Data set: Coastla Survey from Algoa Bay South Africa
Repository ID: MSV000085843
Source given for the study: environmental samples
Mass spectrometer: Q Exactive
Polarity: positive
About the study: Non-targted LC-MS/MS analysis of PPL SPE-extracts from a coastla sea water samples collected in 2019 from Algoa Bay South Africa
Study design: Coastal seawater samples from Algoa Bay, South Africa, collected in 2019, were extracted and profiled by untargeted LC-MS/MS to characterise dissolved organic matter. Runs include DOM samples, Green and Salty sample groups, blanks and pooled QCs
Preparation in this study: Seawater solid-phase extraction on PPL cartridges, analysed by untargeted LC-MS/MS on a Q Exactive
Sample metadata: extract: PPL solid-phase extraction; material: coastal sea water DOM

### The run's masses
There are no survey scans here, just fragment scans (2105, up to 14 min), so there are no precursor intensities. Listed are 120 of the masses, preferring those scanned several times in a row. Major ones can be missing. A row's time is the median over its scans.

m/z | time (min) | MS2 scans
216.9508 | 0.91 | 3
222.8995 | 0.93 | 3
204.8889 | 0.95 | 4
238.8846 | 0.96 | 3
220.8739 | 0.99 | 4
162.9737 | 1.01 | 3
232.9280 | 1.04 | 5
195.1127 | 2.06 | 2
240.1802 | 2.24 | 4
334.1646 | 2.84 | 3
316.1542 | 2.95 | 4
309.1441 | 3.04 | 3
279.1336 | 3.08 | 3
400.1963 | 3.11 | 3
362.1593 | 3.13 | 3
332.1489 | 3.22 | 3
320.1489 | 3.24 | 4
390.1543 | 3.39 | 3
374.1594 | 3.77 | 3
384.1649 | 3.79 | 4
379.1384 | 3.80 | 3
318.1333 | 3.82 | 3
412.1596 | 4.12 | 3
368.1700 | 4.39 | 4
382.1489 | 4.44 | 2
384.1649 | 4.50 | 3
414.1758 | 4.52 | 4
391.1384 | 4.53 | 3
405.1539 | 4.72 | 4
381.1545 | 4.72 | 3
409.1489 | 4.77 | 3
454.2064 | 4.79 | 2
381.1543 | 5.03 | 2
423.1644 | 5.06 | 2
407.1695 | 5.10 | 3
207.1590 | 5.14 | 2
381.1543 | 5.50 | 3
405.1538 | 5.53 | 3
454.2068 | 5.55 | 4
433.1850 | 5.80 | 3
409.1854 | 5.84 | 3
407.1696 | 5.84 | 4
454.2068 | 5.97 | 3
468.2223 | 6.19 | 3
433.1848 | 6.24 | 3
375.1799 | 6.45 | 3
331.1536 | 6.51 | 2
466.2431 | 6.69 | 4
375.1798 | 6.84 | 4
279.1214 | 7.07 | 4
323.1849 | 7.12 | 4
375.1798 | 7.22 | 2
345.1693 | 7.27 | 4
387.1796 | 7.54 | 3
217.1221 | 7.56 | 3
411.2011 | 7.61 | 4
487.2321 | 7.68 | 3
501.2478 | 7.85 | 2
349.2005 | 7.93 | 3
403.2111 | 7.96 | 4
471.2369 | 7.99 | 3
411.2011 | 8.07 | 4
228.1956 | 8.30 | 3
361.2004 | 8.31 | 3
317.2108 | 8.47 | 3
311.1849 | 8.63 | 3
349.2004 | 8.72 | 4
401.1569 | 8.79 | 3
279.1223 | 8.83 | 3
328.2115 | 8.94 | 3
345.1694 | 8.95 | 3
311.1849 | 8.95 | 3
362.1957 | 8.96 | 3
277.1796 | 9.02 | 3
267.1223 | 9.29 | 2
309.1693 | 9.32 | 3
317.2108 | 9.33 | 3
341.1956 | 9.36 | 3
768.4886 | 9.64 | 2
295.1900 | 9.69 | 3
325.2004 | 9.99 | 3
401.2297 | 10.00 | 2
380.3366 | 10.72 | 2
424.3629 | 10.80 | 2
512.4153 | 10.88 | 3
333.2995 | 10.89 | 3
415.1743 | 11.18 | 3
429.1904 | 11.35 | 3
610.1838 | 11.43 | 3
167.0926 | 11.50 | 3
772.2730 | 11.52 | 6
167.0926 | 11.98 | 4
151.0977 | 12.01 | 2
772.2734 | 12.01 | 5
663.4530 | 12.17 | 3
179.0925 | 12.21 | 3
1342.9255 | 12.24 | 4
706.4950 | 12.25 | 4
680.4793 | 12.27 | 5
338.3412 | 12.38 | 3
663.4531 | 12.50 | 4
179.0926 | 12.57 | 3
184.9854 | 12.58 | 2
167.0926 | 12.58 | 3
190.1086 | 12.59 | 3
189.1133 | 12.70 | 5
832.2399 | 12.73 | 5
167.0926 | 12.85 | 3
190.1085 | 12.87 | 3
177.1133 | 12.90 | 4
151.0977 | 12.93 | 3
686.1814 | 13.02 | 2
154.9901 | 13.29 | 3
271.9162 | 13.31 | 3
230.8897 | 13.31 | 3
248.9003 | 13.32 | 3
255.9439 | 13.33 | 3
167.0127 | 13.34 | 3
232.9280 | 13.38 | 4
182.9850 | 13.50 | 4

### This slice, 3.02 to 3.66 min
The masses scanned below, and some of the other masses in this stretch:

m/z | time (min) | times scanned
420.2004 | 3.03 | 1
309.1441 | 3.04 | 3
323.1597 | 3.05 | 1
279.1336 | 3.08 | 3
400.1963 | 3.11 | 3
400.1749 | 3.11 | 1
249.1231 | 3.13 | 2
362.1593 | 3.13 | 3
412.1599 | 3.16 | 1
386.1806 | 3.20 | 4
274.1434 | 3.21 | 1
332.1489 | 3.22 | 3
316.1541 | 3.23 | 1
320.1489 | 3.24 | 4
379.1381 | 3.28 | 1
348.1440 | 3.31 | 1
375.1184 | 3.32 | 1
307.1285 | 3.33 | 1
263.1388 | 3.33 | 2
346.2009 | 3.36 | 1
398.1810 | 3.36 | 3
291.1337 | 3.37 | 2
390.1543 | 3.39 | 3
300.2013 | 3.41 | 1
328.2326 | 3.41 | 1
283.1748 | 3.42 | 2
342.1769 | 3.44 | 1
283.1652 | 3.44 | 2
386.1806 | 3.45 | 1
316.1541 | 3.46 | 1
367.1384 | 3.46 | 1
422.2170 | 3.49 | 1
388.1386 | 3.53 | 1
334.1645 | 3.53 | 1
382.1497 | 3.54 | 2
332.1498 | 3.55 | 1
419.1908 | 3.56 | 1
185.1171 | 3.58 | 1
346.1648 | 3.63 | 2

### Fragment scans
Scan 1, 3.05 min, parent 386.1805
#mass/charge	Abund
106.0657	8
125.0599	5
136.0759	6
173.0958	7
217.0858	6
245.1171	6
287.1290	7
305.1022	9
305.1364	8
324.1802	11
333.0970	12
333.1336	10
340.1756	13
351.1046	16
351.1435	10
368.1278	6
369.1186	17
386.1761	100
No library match. No formula scored well. Neutral losses: H2O + NH3 to 351.1435, CH2O2 to 340.1756. Fragments with one fitting formula: 136.0759 C8H10NO+, 125.0599 C7H9O2+, 106.0657 C7H8N+.

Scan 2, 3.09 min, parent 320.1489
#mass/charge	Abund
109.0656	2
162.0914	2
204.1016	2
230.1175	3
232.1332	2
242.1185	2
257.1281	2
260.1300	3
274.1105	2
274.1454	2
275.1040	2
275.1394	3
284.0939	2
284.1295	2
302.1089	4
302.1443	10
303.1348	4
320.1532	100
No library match. No formula scored well. Neutral losses: 2 H2O to 284.1295, CH2O2 to 274.1454.

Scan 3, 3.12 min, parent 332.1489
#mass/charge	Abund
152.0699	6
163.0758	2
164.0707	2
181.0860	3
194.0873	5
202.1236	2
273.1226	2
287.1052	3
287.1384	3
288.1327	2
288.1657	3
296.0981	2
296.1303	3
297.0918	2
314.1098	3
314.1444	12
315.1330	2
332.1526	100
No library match. No formula scored well.

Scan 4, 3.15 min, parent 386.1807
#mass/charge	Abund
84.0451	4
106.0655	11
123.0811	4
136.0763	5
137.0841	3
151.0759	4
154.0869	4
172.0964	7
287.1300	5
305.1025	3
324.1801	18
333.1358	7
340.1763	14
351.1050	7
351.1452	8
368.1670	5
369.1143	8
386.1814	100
Likely formula C18H27NO8 ([M+H]+, ion C18H28NO8+).
Peaks: 84.0451 C4H6NO+; 106.0655 C7H8N+; 123.0811 C8H11O+; 136.0763 C8H10NO+; 137.0841 C8H11NO+•; 151.0759 C9H11O2+; 154.0869 C8H12NO2+; 172.0964 C8H14NO3+; 305.1025 C16H17O6+; 324.1801 C17H26NO5+ (CH2O3 lost); 340.1763 C17H26NO6+ (CH2O2 lost); 351.1452 C18H23O7+ (H2O + NH3 lost); 386.1814 C18H28NO8+ (precursor)

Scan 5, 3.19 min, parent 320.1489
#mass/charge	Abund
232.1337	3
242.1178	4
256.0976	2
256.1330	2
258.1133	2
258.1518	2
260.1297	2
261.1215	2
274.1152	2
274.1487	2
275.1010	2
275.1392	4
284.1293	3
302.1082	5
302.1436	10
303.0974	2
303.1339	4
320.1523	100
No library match. No formula scored well. Neutral losses: 2 H2O to 284.1293, C2H4O2 to 260.1297, CH2O2 + H2O to 256.1330.

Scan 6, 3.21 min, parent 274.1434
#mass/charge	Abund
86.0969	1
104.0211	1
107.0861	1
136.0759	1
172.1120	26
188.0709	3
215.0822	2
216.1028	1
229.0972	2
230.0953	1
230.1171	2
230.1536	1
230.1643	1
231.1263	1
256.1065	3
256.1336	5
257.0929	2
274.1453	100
Composition C16H20NO3+; not identified further.
Peaks: 86.0969 C5H12N+ (C11H8O3 lost); 107.0861 C8H11+ (C8H9NO3 lost); 136.0759 C8H10NO+ (C8H10O2 lost); 172.1120 C12H14N+ (C4H6O3 lost); 188.0709 C11H10NO2+ (C5H10O lost); 216.1028 C13H14NO2+ (C3H6O lost); 230.1171 C14H16NO2+ (C2H4O lost); 230.1536 C15H20NO+ (CO2 lost); 256.1336 C16H18NO2+ (H2O lost); 274.1453 C16H20NO3+ (precursor)
Candidates for C16H19NO3 [M+H]+, with the chance of each: CCc1cccc2c3c([nH]c12)C(C)(CC(=O)O)OCC3, p=0.42; Cc1ccc(C)c2c3c([nH]c12)C(C)(CC(=O)O)OCC3, p=0.06; not listed, p=0.52

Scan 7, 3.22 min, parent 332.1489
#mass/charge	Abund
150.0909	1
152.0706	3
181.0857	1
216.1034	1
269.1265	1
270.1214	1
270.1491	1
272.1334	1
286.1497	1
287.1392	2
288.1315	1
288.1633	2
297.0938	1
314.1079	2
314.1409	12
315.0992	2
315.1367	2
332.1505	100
Composition C18H22NO5+; not identified further.

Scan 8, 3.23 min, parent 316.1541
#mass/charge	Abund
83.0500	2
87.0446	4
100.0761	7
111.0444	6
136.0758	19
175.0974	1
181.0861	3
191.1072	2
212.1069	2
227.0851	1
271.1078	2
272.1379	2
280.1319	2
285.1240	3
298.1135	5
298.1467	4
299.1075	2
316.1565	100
Likely formula C18H21NO4 ([M+H]+, ion C18H22NO4+).
Peaks: 83.0500 C5H7O+; 87.0446 C4H7O2+; 100.0761 C5H10NO+; 111.0444 C6H7O2+; 136.0758 C8H10NO+ (C10H12O3 lost); 175.0974 C8H15O4+ (C10H7N lost); 181.0861 C10H13O3+ (C8H9NO lost); 191.1072 C12H15O2+ (C6H7NO2 lost); 212.1069 C14H14NO+ (C4H8O3 lost); 227.0851 C18H11+; 316.1565 C18H22NO4+ (precursor)
Candidates for C18H21NO4 [M+H]+, with the chance of each: oxycodone, COc1ccc2c3c1OC1C(=O)CCC4(O)C(C2)N(C)CCC314, p=0.09; CC1=C(C)CC(C(=O)NCC(=O)c2ccccc2)C(C(=O)O)C1, p=0.03; not listed, p=0.88

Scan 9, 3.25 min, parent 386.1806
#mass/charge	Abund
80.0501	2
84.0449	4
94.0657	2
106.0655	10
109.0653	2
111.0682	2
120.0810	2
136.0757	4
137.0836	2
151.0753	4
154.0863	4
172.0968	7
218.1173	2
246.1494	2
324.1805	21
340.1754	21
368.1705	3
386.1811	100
Likely formula C18H27NO8 ([M+H]+, ion C18H28NO8+).
Peaks: 80.0501 C5H6N+; 84.0449 C4H6NO+; 94.0657 C6H8N+; 106.0655 C7H8N+; 109.0653 C7H9O+; 120.0810 C8H10N+; 136.0757 C8H10NO+; 137.0836 C8H11NO+•; 151.0753 C9H11O2+; 154.0863 C8H12NO2+; 172.0968 C8H14NO3+; 218.1173 C13H16NO2+ (C5H12O6 lost); 246.1494 C15H20NO2+ (C3H8O6 lost); 324.1805 C17H26NO5+ (CH2O3 lost); 340.1754 C17H26NO6+ (CH2O2 lost); 368.1705 C18H26NO7+ (H2O lost); 386.1811 C18H28NO8+ (precursor)

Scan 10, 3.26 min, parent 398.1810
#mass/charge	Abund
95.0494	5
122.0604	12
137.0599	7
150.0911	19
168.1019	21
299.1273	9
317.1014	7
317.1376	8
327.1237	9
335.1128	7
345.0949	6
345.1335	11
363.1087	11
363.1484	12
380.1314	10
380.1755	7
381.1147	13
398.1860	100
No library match. No formula scored well. Fragments with one fitting formula: 122.0604 C7H8NO+, 95.0494 C6H7O+.

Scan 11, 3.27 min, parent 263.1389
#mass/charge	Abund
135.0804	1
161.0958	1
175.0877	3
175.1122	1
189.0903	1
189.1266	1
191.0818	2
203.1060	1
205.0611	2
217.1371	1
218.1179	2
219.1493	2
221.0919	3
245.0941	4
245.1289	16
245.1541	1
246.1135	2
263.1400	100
Best ion formula, uncertain: C14H19N2O3+.
Peaks: 161.0958 C11H13O+ (C3H6N2O2 lost); 175.0877 C10H11N2O+ (C4H8O2 lost); 175.1122 C12H15O+ (C2H4N2O2 lost); 191.0818 C10H11N2O2+ (C4H8O lost); 205.0611 C10H9N2O3+ (C4H10 lost); 218.1179 C13H16NO2+ (CH3NO lost); 219.1493 C13H19N2O+ (CO2 lost); 221.0919 C11H13N2O3+ (C3H6 lost); 245.1289 C14H17N2O2+ (H2O lost); 246.1135 C14H16NO3+ (NH3 lost); 263.1400 C14H19N2O3+ (precursor)

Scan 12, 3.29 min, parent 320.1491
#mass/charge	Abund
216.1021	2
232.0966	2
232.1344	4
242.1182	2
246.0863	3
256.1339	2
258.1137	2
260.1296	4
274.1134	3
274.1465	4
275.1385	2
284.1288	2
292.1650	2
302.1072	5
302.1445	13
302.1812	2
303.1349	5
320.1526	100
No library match. No formula scored well. Neutral losses: 2 H2O to 284.1288, C2H4O2 to 260.1296, CH2O2 + H2O to 256.1339.

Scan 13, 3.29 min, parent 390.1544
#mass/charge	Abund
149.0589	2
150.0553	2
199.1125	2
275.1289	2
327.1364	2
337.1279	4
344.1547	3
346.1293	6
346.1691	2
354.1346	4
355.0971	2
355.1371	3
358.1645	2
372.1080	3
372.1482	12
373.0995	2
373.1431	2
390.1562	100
Best ion formula, uncertain: C20H24NO7+.

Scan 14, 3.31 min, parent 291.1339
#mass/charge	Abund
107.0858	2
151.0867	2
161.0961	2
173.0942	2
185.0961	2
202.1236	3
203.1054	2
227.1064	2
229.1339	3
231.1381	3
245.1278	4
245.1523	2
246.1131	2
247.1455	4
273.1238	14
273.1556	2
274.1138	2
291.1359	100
Likely formula C15H18N2O4 ([M+H]+, ion C15H19N2O4+).
Peaks: 107.0858 C8H11+ (C7H8N2O4 lost); 151.0867 C8H11N2O+ (C7H8O3 lost); 161.0961 C11H13O+ (C4H6N2O3 lost); 185.0961 C13H13O+ (C2H6N2O3 lost); 202.1236 C13H16NO+ (C2H3NO3 lost); 229.1339 C14H17N2O+ (CH2O3 lost); 246.1131 C14H16NO3+ (CH3NO lost); 247.1455 C14H19N2O2+ (CO2 lost); 273.1238 C15H17N2O3+ (H2O lost); 291.1359 C15H19N2O4+ (precursor)

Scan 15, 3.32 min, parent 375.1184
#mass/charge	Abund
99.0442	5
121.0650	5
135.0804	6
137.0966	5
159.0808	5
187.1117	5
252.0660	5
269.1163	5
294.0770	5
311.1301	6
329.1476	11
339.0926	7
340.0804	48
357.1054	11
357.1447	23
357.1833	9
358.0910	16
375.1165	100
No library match. No formula scored well. Fragments with one fitting formula: 137.0966 C9H13O+, 121.0650 C8H9O+, 99.0442 C5H7O2+.

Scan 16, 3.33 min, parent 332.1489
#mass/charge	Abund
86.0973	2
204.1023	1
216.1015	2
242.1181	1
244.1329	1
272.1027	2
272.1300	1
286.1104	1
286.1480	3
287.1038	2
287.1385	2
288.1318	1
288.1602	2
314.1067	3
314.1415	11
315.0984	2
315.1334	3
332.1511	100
Likely formula C18H21NO5 ([M+H]+, ion C18H22NO5+).

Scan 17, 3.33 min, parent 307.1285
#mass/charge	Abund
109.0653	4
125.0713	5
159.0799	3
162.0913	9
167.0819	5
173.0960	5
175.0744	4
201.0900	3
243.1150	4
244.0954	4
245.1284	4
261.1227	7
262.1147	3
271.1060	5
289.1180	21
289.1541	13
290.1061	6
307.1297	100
Likely formula C15H18N2O5 ([M+H]+, ion C15H19N2O5+).
Peaks: 109.0653 C7H9O+ (C8H10N2O4 lost); 125.0713 C6H9N2O+ (C9H10O4 lost); 159.0799 C11H11O+ (C4H8N2O4 lost); 162.0913 C10H12NO+ (C5H7NO4 lost); 167.0819 C8H11N2O2+ (C7H8O3 lost); 173.0960 C12H13O+ (C3H6N2O4 lost); 245.1284 C14H17N2O2+ (CH2O3 lost); 289.1180 C15H17N2O4+ (H2O lost); 307.1297 C15H19N2O5+ (precursor)

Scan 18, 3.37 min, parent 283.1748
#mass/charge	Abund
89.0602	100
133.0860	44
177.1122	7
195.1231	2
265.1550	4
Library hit: Hexaethylene glycol; C12H26O7; [M+H]+; OCCOCCOCCOCCOCCOCCO. Compound class: Organic oxygen compounds > Organooxygen compounds.
Peaks: 89.0602 C4H9O2+ (*CCOCCO); 133.0860 C6H13O3+ (*CCOCCOCCO); 177.1122 C8H17O4+ (*CCOCCOCCOCCO); 195.1231 C8H19O5+ (*OCCOCCOCCOCCO)

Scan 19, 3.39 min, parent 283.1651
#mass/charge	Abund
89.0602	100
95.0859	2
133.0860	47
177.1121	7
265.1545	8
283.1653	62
Best ion formula, uncertain: C14H23N2O4+. This ion alone may not settle the call.
Peaks: 265.1545 C14H21N2O3+ (H2O lost); 283.1653 C14H23N2O4+ (precursor)

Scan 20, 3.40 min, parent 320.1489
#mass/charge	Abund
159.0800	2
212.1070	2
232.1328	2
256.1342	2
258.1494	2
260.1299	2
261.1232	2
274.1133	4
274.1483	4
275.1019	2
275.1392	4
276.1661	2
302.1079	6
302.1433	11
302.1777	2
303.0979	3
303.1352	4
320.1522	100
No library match. No formula scored well. Neutral losses: CH2O2 + H2O to 256.1342.

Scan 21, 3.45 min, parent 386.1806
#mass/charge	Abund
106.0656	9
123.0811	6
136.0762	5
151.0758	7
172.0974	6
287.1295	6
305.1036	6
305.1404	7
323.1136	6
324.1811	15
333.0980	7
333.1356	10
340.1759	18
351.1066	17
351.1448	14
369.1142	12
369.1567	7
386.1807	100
Likely formula C18H27NO8 ([M+H]+, ion C18H28NO8+).
Peaks: 106.0656 C7H8N+; 123.0811 C8H11O+; 136.0762 C8H10NO+; 151.0758 C9H11O2+; 172.0974 C8H14NO3+; 323.1136 C16H19O7+; 324.1811 C17H26NO5+ (CH2O3 lost); 340.1759 C17H26NO6+ (CH2O2 lost); 351.1448 C18H23O7+ (H2O + NH3 lost); 386.1807 C18H28NO8+ (precursor)

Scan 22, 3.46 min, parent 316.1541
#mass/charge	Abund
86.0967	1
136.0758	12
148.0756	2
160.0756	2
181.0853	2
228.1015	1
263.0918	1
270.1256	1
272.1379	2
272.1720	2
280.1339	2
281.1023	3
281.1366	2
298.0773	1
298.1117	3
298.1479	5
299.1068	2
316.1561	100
Likely formula C18H21NO4 ([M+H]+, ion C18H22NO4+).
Peaks: 86.0967 C5H12N+; 136.0758 C8H10NO+ (C10H12O3 lost); 148.0756 C9H10NO+ (C9H12O3 lost); 160.0756 C10H10NO+ (C8H12O3 lost); 181.0853 C10H13O3+ (C8H9NO lost); 228.1015 C14H14NO2+ (C4H8O2 lost); 270.1256 C17H18O3+•; 280.1339 C18H18NO2+ (2 H2O lost); 316.1561 C18H22NO4+ (precursor)
Candidates for C18H21NO4 [M+H]+, with the chance of each: oxycodone, COc1ccc2c3c1OC1C(=O)CCC4(O)C(C2)N(C)CCC314, p=0.09; methyl 4-[3-(4-methoxyanilino)propoxy]benzoate, COC(=O)c1ccc(OCCCNc2ccc(OC)cc2)cc1, p=0.04; CC1=C(C)CC(C(=O)NCC(=O)c2ccccc2)C(C(=O)O)C1, p=0.04; not listed, p=0.83

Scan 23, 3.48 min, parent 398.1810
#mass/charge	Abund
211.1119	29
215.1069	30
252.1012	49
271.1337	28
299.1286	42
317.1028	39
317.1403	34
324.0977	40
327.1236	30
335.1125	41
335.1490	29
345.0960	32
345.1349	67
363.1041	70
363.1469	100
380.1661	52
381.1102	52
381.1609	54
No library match. No formula scored well.

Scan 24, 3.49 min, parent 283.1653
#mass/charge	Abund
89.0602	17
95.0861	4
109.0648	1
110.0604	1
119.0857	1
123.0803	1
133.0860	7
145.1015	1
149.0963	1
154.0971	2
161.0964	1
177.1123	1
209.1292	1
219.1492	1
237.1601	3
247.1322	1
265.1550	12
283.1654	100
Likely formula C14H22N2O4 ([M+H]+, ion C14H23N2O4+).
Peaks: 95.0861 C7H11+ (C7H12N2O4 lost); 109.0648 C7H9O+ (C7H14N2O3 lost); 110.0604 C6H8NO+ (C8H15NO3 lost); 119.0857 C9H11+ (C5H12N2O4 lost); 123.0803 C8H11O+ (C6H12N2O3 lost); 145.1015 C11H13+ (C3H10N2O4 lost); 149.0963 C10H13O+ (C4H10N2O3 lost); 161.0964 C11H13O+ (C3H10N2O3 lost); 209.1292 C11H17N2O2+ (C3H6O2 lost); 219.1492 C13H19N2O+ (CH2O2 + H2O lost); 237.1601 C13H21N2O2+ (CH2O2 lost); 265.1550 C14H21N2O3+ (H2O lost); 283.1654 C14H23N2O4+ (precursor)

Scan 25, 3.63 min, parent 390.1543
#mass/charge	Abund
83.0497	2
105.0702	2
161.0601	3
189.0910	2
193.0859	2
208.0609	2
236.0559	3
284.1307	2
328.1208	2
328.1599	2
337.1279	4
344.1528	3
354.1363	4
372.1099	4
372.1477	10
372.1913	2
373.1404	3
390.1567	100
Best ion formula, uncertain: C20H24NO7+.

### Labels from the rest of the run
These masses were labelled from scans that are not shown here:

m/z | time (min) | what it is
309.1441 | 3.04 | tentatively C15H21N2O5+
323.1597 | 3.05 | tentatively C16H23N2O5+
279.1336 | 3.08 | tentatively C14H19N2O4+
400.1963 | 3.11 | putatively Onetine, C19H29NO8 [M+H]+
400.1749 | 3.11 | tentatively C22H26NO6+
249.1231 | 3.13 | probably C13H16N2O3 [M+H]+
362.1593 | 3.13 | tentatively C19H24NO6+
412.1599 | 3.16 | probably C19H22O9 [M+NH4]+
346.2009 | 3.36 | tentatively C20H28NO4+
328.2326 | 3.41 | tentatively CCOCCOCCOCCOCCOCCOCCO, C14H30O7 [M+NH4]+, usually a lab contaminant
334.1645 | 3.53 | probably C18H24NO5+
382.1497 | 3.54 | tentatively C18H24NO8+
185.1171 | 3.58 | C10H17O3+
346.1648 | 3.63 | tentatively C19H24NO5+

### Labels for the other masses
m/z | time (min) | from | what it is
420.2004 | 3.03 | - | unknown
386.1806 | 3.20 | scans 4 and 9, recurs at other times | probably C18H27NO8 [M+H]+ (perhaps background, or a peak's tail)
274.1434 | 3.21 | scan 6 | C16H20NO3+
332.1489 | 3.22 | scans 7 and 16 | probably C18H21NO5 [M+H]+
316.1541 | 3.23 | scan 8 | probably C18H21NO4 [M+H]+
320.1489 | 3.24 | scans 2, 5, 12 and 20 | unknown
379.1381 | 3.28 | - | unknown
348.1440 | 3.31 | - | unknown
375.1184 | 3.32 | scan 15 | unknown
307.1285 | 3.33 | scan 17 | probably C15H18N2O5 [M+H]+
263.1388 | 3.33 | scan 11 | tentatively C14H19N2O3+
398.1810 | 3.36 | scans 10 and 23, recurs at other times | unknown (perhaps background, or a peak's tail)
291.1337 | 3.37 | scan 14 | probably C15H18N2O4 [M+H]+
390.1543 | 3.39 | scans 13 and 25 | tentatively C20H24NO7+
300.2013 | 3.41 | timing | probably [M+NH4]+ of the molecule that gives 283.1748 (putatively Hexaethylene glycol), usually a lab contaminant
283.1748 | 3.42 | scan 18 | putatively Hexaethylene glycol, C12H26O7 [M+H]+, usually a lab contaminant
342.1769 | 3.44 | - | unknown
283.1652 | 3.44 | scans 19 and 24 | probably C14H22N2O4 [M+H]+
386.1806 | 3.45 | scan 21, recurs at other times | probably C18H27NO8 [M+H]+ (perhaps background, or a peak's tail)
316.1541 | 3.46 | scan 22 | probably C18H21NO4 [M+H]+
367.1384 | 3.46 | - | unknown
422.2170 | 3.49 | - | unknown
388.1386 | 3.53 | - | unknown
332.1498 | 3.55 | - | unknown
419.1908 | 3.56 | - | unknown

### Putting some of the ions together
- At 3.42 min, 2 masses probably come from one molecule, putatively Hexaethylene glycol (C12H26O7), usually a lab contaminant: 283.1748 [M+H]+ and 300.2013 [M+NH4]+.